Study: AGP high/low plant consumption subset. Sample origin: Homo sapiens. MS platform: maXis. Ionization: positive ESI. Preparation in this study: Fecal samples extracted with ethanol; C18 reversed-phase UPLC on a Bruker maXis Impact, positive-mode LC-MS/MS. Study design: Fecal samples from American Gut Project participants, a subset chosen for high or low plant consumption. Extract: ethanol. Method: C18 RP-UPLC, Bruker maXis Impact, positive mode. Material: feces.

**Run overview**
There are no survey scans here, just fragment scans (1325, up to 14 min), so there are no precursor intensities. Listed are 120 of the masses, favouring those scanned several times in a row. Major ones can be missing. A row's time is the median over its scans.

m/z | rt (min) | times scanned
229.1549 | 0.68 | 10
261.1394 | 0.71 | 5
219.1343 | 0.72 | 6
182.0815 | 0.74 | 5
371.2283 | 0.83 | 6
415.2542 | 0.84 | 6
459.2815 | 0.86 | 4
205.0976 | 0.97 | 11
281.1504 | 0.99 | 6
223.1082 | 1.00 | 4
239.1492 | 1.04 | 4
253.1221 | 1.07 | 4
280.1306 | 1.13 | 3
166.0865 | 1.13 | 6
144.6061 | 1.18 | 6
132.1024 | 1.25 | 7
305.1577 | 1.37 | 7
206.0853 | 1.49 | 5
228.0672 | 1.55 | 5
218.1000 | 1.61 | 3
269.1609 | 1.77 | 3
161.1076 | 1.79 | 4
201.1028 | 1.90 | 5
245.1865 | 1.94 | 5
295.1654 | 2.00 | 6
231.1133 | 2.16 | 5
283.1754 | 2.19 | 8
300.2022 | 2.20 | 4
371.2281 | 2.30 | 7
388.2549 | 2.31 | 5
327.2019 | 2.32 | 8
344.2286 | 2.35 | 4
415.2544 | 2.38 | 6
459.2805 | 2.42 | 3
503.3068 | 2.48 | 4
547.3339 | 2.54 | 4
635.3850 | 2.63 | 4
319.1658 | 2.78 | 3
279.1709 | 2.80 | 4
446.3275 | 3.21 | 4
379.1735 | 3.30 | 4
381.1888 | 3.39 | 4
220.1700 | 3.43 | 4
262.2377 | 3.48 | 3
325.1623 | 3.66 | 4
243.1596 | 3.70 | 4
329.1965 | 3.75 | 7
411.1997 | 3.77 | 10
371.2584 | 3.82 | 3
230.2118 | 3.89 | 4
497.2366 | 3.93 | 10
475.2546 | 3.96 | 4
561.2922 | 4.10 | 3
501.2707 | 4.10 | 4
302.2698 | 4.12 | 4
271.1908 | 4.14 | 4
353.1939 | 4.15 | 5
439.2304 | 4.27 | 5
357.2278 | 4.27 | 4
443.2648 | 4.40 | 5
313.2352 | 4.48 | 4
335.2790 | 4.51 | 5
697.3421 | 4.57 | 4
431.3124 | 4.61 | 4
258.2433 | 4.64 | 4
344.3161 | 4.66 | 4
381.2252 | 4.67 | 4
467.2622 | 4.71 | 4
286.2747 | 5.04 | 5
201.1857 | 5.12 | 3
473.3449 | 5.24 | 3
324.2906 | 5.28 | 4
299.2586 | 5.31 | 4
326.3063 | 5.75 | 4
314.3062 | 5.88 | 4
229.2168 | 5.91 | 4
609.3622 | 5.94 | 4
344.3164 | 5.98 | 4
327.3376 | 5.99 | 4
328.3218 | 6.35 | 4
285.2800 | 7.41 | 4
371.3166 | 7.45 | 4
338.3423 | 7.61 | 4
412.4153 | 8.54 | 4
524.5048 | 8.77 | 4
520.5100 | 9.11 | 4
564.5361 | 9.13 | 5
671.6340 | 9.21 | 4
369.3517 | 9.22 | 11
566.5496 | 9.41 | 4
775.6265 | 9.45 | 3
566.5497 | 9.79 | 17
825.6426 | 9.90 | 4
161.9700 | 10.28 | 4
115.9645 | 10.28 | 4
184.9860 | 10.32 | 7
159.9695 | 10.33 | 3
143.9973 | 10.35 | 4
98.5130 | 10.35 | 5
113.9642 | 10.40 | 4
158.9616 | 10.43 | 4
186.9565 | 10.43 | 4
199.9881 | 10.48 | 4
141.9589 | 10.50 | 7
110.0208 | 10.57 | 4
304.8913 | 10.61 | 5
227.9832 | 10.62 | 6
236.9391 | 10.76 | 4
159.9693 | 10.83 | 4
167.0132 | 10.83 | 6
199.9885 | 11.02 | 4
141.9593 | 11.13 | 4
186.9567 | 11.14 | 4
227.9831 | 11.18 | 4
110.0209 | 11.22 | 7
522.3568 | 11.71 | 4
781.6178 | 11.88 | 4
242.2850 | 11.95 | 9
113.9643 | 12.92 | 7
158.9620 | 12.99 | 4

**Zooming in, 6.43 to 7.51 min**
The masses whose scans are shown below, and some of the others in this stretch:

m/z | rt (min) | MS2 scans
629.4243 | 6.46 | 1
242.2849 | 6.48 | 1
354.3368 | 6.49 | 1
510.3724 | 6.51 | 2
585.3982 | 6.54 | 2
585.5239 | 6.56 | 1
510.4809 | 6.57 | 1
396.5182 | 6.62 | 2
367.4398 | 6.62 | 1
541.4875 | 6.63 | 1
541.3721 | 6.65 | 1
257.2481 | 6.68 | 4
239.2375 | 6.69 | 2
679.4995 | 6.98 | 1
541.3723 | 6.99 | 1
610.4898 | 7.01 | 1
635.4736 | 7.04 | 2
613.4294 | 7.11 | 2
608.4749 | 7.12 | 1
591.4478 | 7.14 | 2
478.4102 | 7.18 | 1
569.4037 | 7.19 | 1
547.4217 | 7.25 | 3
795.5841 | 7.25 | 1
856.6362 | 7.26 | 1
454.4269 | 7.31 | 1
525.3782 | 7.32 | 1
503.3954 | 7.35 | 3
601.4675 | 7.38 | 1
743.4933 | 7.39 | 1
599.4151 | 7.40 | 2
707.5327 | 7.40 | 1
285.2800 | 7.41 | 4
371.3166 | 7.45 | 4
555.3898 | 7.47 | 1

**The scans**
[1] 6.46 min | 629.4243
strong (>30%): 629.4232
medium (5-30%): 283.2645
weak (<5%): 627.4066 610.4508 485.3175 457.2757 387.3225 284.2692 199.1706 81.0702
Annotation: Ion C32H62NaO10+, likely [M+Na]+ of C32H62O10; structure open. Class: Fatty Acyls.
Ranked candidates for C32H62O10 [M+Na]+:
  49% CCCCCCCCCC(=O)OCCOCCOCCOCCOCCOCCOCCOC(=O)CCCCCCC
  21% CCCCCCCCCC(=O)OCCOCCOCCOCCOCCOCCOCCOC(=O)C(CC)CCCC
  30% not listed
Peak assignments:
  81.0702 = C6H9+
  199.1706 = C12H23O2+
  283.2645 = C18H35O2+
  387.3225 = C24H44NaO2+
  629.4232 = precursor

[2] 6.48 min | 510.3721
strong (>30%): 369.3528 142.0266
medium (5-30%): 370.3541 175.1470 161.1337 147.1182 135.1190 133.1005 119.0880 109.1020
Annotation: Likely CC(C)CCCC(C)C1CCC2C3CC=C4CC(OP(=O)(O)OCCN)CCC4(C)C3CCC12C or a close isomer (C29H52NO4P, [M+H]+). Class: Steroids and steroid derivatives.
Ranked candidates for C29H52NO4P [M+H]+:
  28% CC(C)CCCC(C)C1CCC2C3CC=C4CC(OP(=O)(O)OCCN)CCC4(C)C3CCC12C
  72% not listed
Peak assignments:
  109.1020 = C8H13+
  133.1005 = C10H13+
  142.0266 = C2H9NO4P+
  161.1337 = C12H17+
  369.3528 = C27H45+

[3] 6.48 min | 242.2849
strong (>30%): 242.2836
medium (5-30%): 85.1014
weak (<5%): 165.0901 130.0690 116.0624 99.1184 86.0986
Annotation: Composition C16H36N+; not identified further. Class: Organonitrogen compounds.
Peak assignments:
  85.1014 = C6H13+
  242.2836 = precursor

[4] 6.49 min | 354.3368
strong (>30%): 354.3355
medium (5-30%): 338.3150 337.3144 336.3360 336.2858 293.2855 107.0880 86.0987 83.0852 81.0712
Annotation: Tentative composition C22H44NO2+.

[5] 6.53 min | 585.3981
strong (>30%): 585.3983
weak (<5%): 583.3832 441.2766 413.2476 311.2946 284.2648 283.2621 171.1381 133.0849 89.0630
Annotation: Composition C30H58NaO9+; not identified further. This scan alone may not settle the call.

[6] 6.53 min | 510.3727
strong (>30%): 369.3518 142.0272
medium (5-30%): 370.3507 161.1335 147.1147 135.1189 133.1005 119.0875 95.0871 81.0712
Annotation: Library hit: CC(C)CCCC(C)C1CCC2C3CC=C4CC(OP(=O)(O)OCCN)CCC4(C)C3CCC12C; C29H52NO4P; [M+H]+. Stereochemistry is not determined.
Peak assignments:
  133.1005 = C10H13+
  142.0272 = C2H9NO4P+
  161.1335 = C12H17+
  369.3518 = C27H45+

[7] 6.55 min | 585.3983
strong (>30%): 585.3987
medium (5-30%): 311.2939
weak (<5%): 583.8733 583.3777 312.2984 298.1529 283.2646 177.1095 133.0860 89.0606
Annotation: Tentatively CCCCCCCCCCCCCCCCCC(=O)OCCOCCOCCOCCOCCOCC(=O)O or a related isomer (C30H58O9, [M+Na]+). Class: Carboxylic acids and derivatives. This scan alone may not settle the call.
Peak assignments:
  89.0606 = C4H9O2+
  133.0860 = C6H13O3+
  283.2646 = C18H35O2+
  311.2939 = C20H39O2+
  585.3987 = precursor

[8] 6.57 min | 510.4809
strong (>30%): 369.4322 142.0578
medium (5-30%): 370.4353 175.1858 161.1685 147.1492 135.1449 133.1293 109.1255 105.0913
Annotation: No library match. No confident formula. By mass alone: 147.1492 C7H19N2O+, 105.0913 C5H13O2+.

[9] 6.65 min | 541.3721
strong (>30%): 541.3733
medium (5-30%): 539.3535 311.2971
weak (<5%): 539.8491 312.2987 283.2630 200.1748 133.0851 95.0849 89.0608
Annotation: Tentative composition C28H54NaO8+. This scan alone may not settle the call.

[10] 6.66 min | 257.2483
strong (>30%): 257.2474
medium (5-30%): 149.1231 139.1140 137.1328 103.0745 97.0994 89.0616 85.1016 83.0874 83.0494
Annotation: Composition C16H33O2+; not identified further.

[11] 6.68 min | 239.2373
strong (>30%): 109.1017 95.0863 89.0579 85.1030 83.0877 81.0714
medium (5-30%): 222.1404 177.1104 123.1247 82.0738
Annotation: Composition C16H31O+; not identified further. This scan alone may not settle the call. Some main peaks are unassigned, so the spectrum may be mixed.

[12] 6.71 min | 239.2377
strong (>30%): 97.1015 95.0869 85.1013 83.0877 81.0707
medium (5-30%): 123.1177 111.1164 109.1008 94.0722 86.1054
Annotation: Composition C16H31O+; not identified further. This scan alone may not settle the call.
Ranked candidates for C16H32O2 [M+H-H2O]+:
  42% Palmitic acid, CCCCCCCCCCCCCCCC(=O)O
  5% 2,3-dimethyltetradecanoic acid, CCCCCCCCCCCC(C)C(C)C(=O)O
  53% not listed
Peak assignments:
  81.0707 = C6H9+
  85.1013 = C6H13+
  97.1015 = C7H13+
  109.1008 = C8H13+
  111.1164 = C8H15+
  123.1177 = C9H15+

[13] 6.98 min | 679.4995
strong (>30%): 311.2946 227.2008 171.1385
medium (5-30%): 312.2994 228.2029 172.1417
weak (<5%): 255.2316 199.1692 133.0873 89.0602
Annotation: Tentatively CCCCCCCCCCCC(=O)OCCOCCOCCOCCOCCOCCOCCOCCOC(=O)CCCCCCC or a related isomer (C36H70O11, [M+H]+).
Ranked candidates for C36H70O11 [M+H]+:
  43% CCCCCCCCCCCC(=O)OCCOCCOCCOCCOCCOCCOCCOCCOC(=O)CCCCCCC
  57% not listed
Peak assignments:
  89.0602 = C4H9O2+
  171.1385 = C10H19O2+
  227.2008 = C14H27O2+
  311.2946 = C20H39O2+

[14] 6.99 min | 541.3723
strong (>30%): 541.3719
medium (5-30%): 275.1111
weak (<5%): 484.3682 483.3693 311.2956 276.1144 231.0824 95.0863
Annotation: Likely CCCCCCCCCCCCCCCCCC(=O)OCCOCCOCCOCCOCC(=O)O or a close isomer (C28H54O8, [M+Na]+). Class: Carboxylic acids and derivatives.
Peak assignments:
  95.0863 = C7H11+
  275.1111 = C10H20NaO7+
  311.2956 = C20H39O2+
  483.3693 = C28H51O6+
  541.3719 = precursor

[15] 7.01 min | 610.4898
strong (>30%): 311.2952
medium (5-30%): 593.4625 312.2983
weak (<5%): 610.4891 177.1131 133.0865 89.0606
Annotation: Ion C32H68NO9+, likely [M+NH4]+ of C32H64O9; structure open. Class: Fatty Acyls.
Peak assignments:
  311.2952 = C20H39O2+
  593.4625 = C32H65O9+ (loss of NH3)
  610.4891 = precursor

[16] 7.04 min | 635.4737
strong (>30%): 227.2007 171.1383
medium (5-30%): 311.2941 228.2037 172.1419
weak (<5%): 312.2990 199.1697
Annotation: Tentatively CCCCCCCCCCCC(=O)OCCOCCOCCOCCOCCOCCOCCOC(=O)CCCCCCC or a related isomer (C34H66O10, [M+H]+).
Peak assignments:
  171.1383 = C10H19O2+
  199.1697 = C12H23O2+
  227.2007 = C14H27O2+
  311.2941 = C20H39O2+

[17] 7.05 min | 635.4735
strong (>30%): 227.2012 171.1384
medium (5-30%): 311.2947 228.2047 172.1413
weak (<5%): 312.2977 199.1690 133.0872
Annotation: Tentatively CCCCCCCCCCCC(=O)OCCOCCOCCOCCOCCOCCOCCOC(=O)CCCCCCC or a related isomer (C34H66O10, [M+H]+).
Peak assignments:
  171.1384 = C10H19O2+
  227.2012 = C14H27O2+
  311.2947 = C20H39O2+

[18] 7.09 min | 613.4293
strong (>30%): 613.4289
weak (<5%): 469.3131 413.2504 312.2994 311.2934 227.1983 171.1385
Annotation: Composition C32H62NaO9+; not identified further. Another ion of the same compound would help confirm this.

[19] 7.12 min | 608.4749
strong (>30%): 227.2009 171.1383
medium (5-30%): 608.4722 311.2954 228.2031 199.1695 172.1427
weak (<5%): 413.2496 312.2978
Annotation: Tentatively CCCCCCCCCCCC(=O)OCCOCCOCCOCCOCCOCCOC(=O)CCCCCCC or a related isomer (C32H62O9, [M+NH4]+).
Peak assignments:
  171.1383 = C10H19O2+
  199.1695 = C12H23O2+
  227.2009 = C14H27O2+
  311.2954 = C20H39O2+
  608.4722 = precursor

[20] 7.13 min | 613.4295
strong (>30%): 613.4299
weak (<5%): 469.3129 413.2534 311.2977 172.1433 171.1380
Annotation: Elutes with scan 19, and together they fit one molecule, C32H62O9, as [M+NH4]+ there and [M+Na]+ here. So this ion is probably C32H62NaO9+.
Ranked candidates for C32H62O9 [M+Na]+:
  40% CCCCCCCCCCCC(=O)OCCOCCOCCOCCOCCOCCOC(=O)CCCCCCC
  22% CCCCCCCCCCCC(=O)OCCOCCOCCOCCOCCOCCOC(=O)C(CC)CCCC
  38% not listed
Peak assignments:
  171.1380 = C10H19O2+
  413.2534 = C20H38NaO7+
  469.3129 = C24H46NaO7+
  613.4299 = precursor

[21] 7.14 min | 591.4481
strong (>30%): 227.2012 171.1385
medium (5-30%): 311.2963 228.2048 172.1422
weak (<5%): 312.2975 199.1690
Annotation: Comes out with scan 19, and the two masses fit one molecule, C32H62O9, as [M+NH4]+ there and [M+H]+ here. Likely CCCCCCCCCCCC(=O)OCCOCCOCCOCCOCCOCCOC(=O)CCCCCCC or a close isomer (C32H62O9, [M+H]+).
Peak assignments:
  171.1385 = C10H19O2+
  199.1690 = C12H23O2+
  227.2012 = C14H27O2+
  311.2963 = C20H39O2+

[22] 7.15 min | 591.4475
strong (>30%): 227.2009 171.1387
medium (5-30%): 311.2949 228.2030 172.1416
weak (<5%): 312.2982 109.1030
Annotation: Comes out with scan 19, and together they fit one molecule, C32H62O9, as [M+NH4]+ there and [M+H]+ here. Likely CCCCCCCCCCCC(=O)OCCOCCOCCOCCOCCOCCOC(=O)CCCCCCC or a close isomer (C32H62O9, [M+H]+).
Peak assignments:
  171.1387 = C10H19O2+
  227.2009 = C14H27O2+
  311.2949 = C20H39O2+

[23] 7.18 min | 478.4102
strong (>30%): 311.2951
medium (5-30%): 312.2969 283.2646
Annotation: Composition C26H56NO6+; not identified further. Some main peaks are unassigned, so the spectrum may be mixed.

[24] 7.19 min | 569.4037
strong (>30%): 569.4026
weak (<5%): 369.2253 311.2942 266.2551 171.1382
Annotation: Tentatively CCCCCCCCCCCC(=O)OCCOCCOCCOCCOCCOC(=O)CCCCCCC or a related isomer (C30H58O8, [M+Na]+). Class: Glycerolipids. Another ion of the same compound would help confirm this.
Peak assignments:
  171.1382 = C10H19O2+
  311.2942 = C20H39O2+
  369.2253 = C18H34NaO6+
  569.4026 = precursor

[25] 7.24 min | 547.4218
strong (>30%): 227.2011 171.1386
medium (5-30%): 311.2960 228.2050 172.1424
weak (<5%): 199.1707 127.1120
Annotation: Elutes with scan 24, and together they fit one molecule, C30H58O8, as [M+Na]+ there and [M+H]+ here. Tentatively CCCCCCCCCCCC(=O)OCCOCCOCCOCCOCCOC(=O)CCCCCCC or a related isomer (C30H58O8, [M+H]+). Class: Glycerolipids.
Peak assignments:
  171.1386 = C10H19O2+
  227.2011 = C14H27O2+
  311.2960 = C20H39O2+

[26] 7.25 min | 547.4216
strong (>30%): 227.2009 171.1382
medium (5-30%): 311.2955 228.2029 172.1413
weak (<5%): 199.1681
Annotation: Elutes with scan 24, and the two masses fit one molecule, C30H58O8, as [M+Na]+ there and [M+H]+ here. Tentatively CCCCCCCCCCCC(=O)OCCOCCOCCOCCOCCOC(=O)CCCCCCC or a related isomer (C30H58O8, [M+H]+). Class: Glycerolipids.
Peak assignments:
  171.1382 = C10H19O2+
  227.2009 = C14H27O2+
  311.2955 = C20H39O2+

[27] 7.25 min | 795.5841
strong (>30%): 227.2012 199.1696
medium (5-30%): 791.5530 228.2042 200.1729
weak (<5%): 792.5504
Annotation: Tentative composition C42H83O13+.
Ranked candidates for C42H82O13 [M+H]+:
  39% CCCCCCCCCCCC(=O)OCCOCCOCCOCCOCCOCCOCCOCCOCCOCCOC(=O)CCCCCCCCC
  61% not listed
Peak assignments:
  199.1696 = C12H23O2+
  227.2012 = C14H27O2+

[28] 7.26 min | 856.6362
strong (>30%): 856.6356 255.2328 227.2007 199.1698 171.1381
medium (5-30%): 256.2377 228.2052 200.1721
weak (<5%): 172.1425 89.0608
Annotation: Ion C44H90NO14+, likely [M+NH4]+ of C44H86O14; structure open.
Ranked candidates for C44H86O14 [M+NH4]+:
  25% CCCCCCCCCCCC(=O)OCCOCCOCCOCCOCCOCCOCCOCCOCCOCCOCCOC(=O)CCCCCCCCC
  16% CCCCCCCCCCCCCC(=O)OCCOCCOCCOCCOCCOCCOCCOCCOCCOCCOCCOC(=O)CCCCCCC (in silico)
  59% not listed
Peak assignments:
  171.1381 = C10H19O2+
  199.1698 = C12H23O2+
  227.2007 = C14H27O2+
  255.2328 = C16H31O2+
  856.6356 = precursor

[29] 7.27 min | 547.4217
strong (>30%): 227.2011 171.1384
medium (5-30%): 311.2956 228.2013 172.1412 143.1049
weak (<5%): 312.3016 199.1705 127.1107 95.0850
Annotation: Elutes with scan 24, and together they fit one molecule, C30H58O8, as [M+Na]+ there and [M+H]+ here. Tentatively CCCCCCCCCCCC(=O)OCCOCCOCCOCCOCCOC(=O)CCCCCCC or a related isomer (C30H58O8, [M+H]+). Class: Glycerolipids.
Peak assignments:
  171.1384 = C10H19O2+
  227.2011 = C14H27O2+
  311.2956 = C20H39O2+

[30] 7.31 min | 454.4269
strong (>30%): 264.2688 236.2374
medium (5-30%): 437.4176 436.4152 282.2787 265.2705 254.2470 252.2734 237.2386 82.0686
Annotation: [M+H]+ of Cer 28:1;O2, C28H55NO3 (rule-based lipid annotation). Only the total of carbons and double bonds is known.
Peak assignments:
  236.2374 = C16H30N+
  264.2688 = C18H34N+
  282.2787 = C18H36NO+
  436.4152 = C28H54NO2+ (loss of H2O)

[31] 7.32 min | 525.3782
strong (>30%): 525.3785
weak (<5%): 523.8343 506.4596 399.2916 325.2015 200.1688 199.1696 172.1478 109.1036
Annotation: Composition C28H54NaO7+; not identified further. Another ion of the same compound would help confirm this.

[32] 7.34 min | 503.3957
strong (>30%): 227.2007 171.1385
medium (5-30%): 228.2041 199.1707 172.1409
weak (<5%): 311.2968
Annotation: Tentatively CCCCCCCCCCCC(=O)OCCOCCOCCOCCOC(=O)CCCCCCC or a related isomer (C28H54O7, [M+H]+).
Peak assignments:
  171.1385 = C10H19O2+
  227.2007 = C14H27O2+

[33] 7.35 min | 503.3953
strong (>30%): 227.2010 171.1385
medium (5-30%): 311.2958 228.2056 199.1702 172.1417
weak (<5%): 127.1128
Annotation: Tentatively CCCCCCCCCCCC(=O)OCCOCCOCCOCCOC(=O)CCCCCCC or a related isomer (C28H54O7, [M+H]+).
Peak assignments:
  171.1385 = C10H19O2+
  199.1702 = C12H23O2+
  227.2010 = C14H27O2+
  311.2958 = C20H39O2+

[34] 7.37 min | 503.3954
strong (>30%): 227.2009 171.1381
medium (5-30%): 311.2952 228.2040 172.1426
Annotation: Tentatively CCCCCCCCCCCC(=O)OCCOCCOCCOCCOC(=O)CCCCCCC or a related isomer (C28H54O7, [M+H]+).
Peak assignments:
  171.1381 = C10H19O2+
  227.2009 = C14H27O2+
  311.2952 = C20H39O2+

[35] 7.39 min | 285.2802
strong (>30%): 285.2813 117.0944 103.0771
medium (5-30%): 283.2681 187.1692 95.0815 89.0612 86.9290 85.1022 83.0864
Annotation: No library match. No confident formula.

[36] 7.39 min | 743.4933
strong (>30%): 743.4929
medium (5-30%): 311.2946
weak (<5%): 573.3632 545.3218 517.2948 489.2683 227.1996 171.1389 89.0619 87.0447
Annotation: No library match. No confident formula. By mass alone: 171.1389 C10H19O2+, 87.0447 C4H7O2+.

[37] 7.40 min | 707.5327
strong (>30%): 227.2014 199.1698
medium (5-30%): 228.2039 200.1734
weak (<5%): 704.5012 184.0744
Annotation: Tentatively CCCCCCCCCCCC(=O)OCCOCCOCCOCCOCCOCCOCCOCCOC(=O)CCCCCCCCC or a related isomer (C38H74O11, [M+H]+). Class: Glycerolipids.
Ranked candidates for C38H74O11 [M+H]+:
  44% CCCCCCCCCCCC(=O)OCCOCCOCCOCCOCCOCCOCCOCCOC(=O)CCCCCCCCC
  56% not listed
Peak assignments:
  199.1698 = C12H23O2+
  227.2014 = C14H27O2+

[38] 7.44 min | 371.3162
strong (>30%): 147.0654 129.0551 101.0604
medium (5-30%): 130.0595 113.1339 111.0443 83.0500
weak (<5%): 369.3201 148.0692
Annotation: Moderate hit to Di(2-ethylhexyl) adipate, CCCCC(CC)COC(=O)CCCCC(=O)OCC(CC)CCCC; C22H42O4 as [M+H]+. The formula is firmer than the structure. (Lipids and lipid-like molecules / Fatty Acyls).
Peak assignments:
  83.0500 = C5H7O+
  101.0604 = C5H9O2+
  111.0443 = C6H7O2+
  129.0551 = C6H9O3+
  147.0654 = C6H11O4+

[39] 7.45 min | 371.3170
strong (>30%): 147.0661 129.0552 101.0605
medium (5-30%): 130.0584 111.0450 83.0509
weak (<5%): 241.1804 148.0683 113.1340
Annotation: [M+H]+ of C22H42O4. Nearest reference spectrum Di(2-ethylhexyl) adipate, CCCCC(CC)COC(=O)CCCCC(=O)OCC(CC)CCCC; the fit is partial, so an isomer is as likely. Compound class: Lipids and lipid-like molecules / Fatty Acyls.
Peak assignments:
  101.0605 = C5H9O2+
  111.0450 = C6H7O2+
  129.0552 = C6H9O3+
  147.0661 = C6H11O4+
  241.1804 = C14H25O3+

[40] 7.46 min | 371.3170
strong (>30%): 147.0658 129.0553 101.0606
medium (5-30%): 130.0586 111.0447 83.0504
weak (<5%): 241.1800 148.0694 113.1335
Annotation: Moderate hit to Di(2-ethylhexyl) adipate, C(CC)CC(CC)COC(=O)CCCCC(=O)OCC(CC)CCCC; C22H42O4 as [M+H]+. The formula is firmer than the structure. Compound class: Lipids and lipid-like molecules / Fatty Acyls.
Peak assignments:
  101.0606 = C5H9O2+
  111.0447 = C6H7O2+
  129.0553 = C6H9O3+
  147.0658 = C6H11O4+
  241.1800 = C14H25O3+

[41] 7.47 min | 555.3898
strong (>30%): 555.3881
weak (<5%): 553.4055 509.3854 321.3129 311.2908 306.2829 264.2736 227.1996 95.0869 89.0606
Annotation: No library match. No confident formula. Mass differences fit CH2O2 to 509.3854. By mass alone: 89.0606 C4H9O2+.

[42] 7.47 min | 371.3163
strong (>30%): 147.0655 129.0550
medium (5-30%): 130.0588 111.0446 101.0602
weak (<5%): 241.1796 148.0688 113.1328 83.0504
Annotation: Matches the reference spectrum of Di(2-ethylhexyl) adipate. Formula C22H42O4, ion [M+H]+, structure CCC(CCCC)COC(=O)CCCCC(=O)OCC(CC)CCCC. Regioisomers cannot be ruled out by MS2. (Lipids and lipid-like molecules > Fatty Acyls).
Peak assignments:
  101.0602 = C5H9O2+
  111.0446 = C6H7O2+
  129.0550 = C6H9O3+
  147.0655 = C6H11O4+
  241.1796 = C14H25O3+

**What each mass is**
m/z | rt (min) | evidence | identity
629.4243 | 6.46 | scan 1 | probably C32H62O10 [M+Na]+
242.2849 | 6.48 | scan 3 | C16H36N+
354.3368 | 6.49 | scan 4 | tentatively C22H44NO2+
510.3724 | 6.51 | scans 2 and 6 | likely CC(C)CCCC(C)C1CCC2C3CC=C4CC(OP(=O)(O)OCCN)CCC4(C)C3CCC12C or an isomer, C29H52NO4P [M+H]+
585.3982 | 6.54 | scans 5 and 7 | tentatively CCCCCCCCCCCCCCCCCC(=O)OCCOCCOCCOCCOCCOCC(=O)O or an isomer, C30H58O9 [M+Na]+, usually a lab contaminant
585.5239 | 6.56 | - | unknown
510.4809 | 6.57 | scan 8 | unknown
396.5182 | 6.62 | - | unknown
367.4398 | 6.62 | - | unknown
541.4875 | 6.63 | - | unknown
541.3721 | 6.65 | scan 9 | tentatively C28H54NaO8+
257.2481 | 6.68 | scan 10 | probably C16H33O2+
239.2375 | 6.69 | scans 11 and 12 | probably C16H31O+ (the spectrum may be mixed)
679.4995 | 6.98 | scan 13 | tentatively CCCCCCCCCCCC(=O)OCCOCCOCCOCCOCCOCCOCCOCCOC(=O)CCCCCCC or an isomer, C36H70O11 [M+H]+, usually a lab contaminant
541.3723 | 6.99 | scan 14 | likely CCCCCCCCCCCCCCCCCC(=O)OCCOCCOCCOCCOCC(=O)O or an isomer, C28H54O8 [M+Na]+, usually a lab contaminant
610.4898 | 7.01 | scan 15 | probably C32H64O9 [M+NH4]+
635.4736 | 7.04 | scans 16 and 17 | tentatively CCCCCCCCCCCC(=O)OCCOCCOCCOCCOCCOCCOCCOC(=O)CCCCCCC or an isomer, C34H66O10 [M+H]+, usually a lab contaminant
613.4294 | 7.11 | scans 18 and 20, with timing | probably [M+Na]+ of the molecule that gives 591.4478 (C32H62O9), usually a lab contaminant
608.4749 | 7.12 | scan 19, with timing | probably [M+NH4]+ of the molecule that gives 591.4478 (C32H62O9), usually a lab contaminant
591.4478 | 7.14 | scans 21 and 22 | likely CCCCCCCCCCCC(=O)OCCOCCOCCOCCOCCOCCOC(=O)CCCCCCC or an isomer, C32H62O9 [M+H]+, usually a lab contaminant
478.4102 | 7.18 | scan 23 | probably C26H56NO6+ (the spectrum may be mixed)
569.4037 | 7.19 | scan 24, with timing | probably [M+Na]+ of the molecule that gives 547.4217 (tentatively CCCCCCCCCCCC(=O)OCCOCCOCCOCCOCCOC(=O)CCCCCCC or an isomer), usually a lab contaminant
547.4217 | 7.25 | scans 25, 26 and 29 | tentatively CCCCCCCCCCCC(=O)OCCOCCOCCOCCOCCOC(=O)CCCCCCC or an isomer, C30H58O8 [M+H]+, usually a lab contaminant
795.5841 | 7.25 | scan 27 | tentatively C42H83O13+
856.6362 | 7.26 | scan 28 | probably C44H86O14 [M+NH4]+
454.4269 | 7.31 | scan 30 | Cer 28:1;O2, C28H55NO3 [M+H]+
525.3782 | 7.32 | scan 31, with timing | probably [M+Na]+ of the molecule that gives 503.3954 (tentatively CCCCCCCCCCCC(=O)OCCOCCOCCOCCOC(=O)CCCCCCC or an isomer), usually a lab contaminant
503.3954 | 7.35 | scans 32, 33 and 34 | tentatively CCCCCCCCCCCC(=O)OCCOCCOCCOCCOC(=O)CCCCCCC or an isomer, C28H54O7 [M+H]+, usually a lab contaminant
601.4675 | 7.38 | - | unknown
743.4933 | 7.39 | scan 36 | unknown
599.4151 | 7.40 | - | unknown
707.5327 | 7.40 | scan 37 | tentatively CCCCCCCCCCCC(=O)OCCOCCOCCOCCOCCOCCOCCOCCOC(=O)CCCCCCCCC or an isomer, C38H74O11 [M+H]+, usually a lab contaminant
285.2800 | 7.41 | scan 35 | unknown
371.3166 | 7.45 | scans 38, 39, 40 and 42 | putatively Di(2-ethylhexyl) adipate, C22H42O4 [M+H]+, usually a lab contaminant
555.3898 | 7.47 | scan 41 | unknown

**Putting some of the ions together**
- At 7.14 min, 3 masses probably come from one molecule, likely CCCCCCCCCCCC(=O)OCCOCCOCCOCCOCCOCCOC(=O)CCCCCCC or an isomer (C32H62O9), usually a lab contaminant: 591.4478 [M+H]+, 613.4294 [M+Na]+ and 608.4749 [M+NH4]+.
- At 7.25 min, 2 masses probably come from one molecule, tentatively CCCCCCCCCCCC(=O)OCCOCCOCCOCCOCCOC(=O)CCCCCCC or an isomer (C30H58O8), usually a lab contaminant: 547.4217 [M+H]+ and 569.4037 [M+Na]+.
- At 7.35 min, 2 masses probably come from one molecule, tentatively CCCCCCCCCCCC(=O)OCCOCCOCCOCCOC(=O)CCCCCCC or an isomer (C28H54O7), usually a lab contaminant: 503.3954 [M+H]+ and 525.3782 [M+Na]+.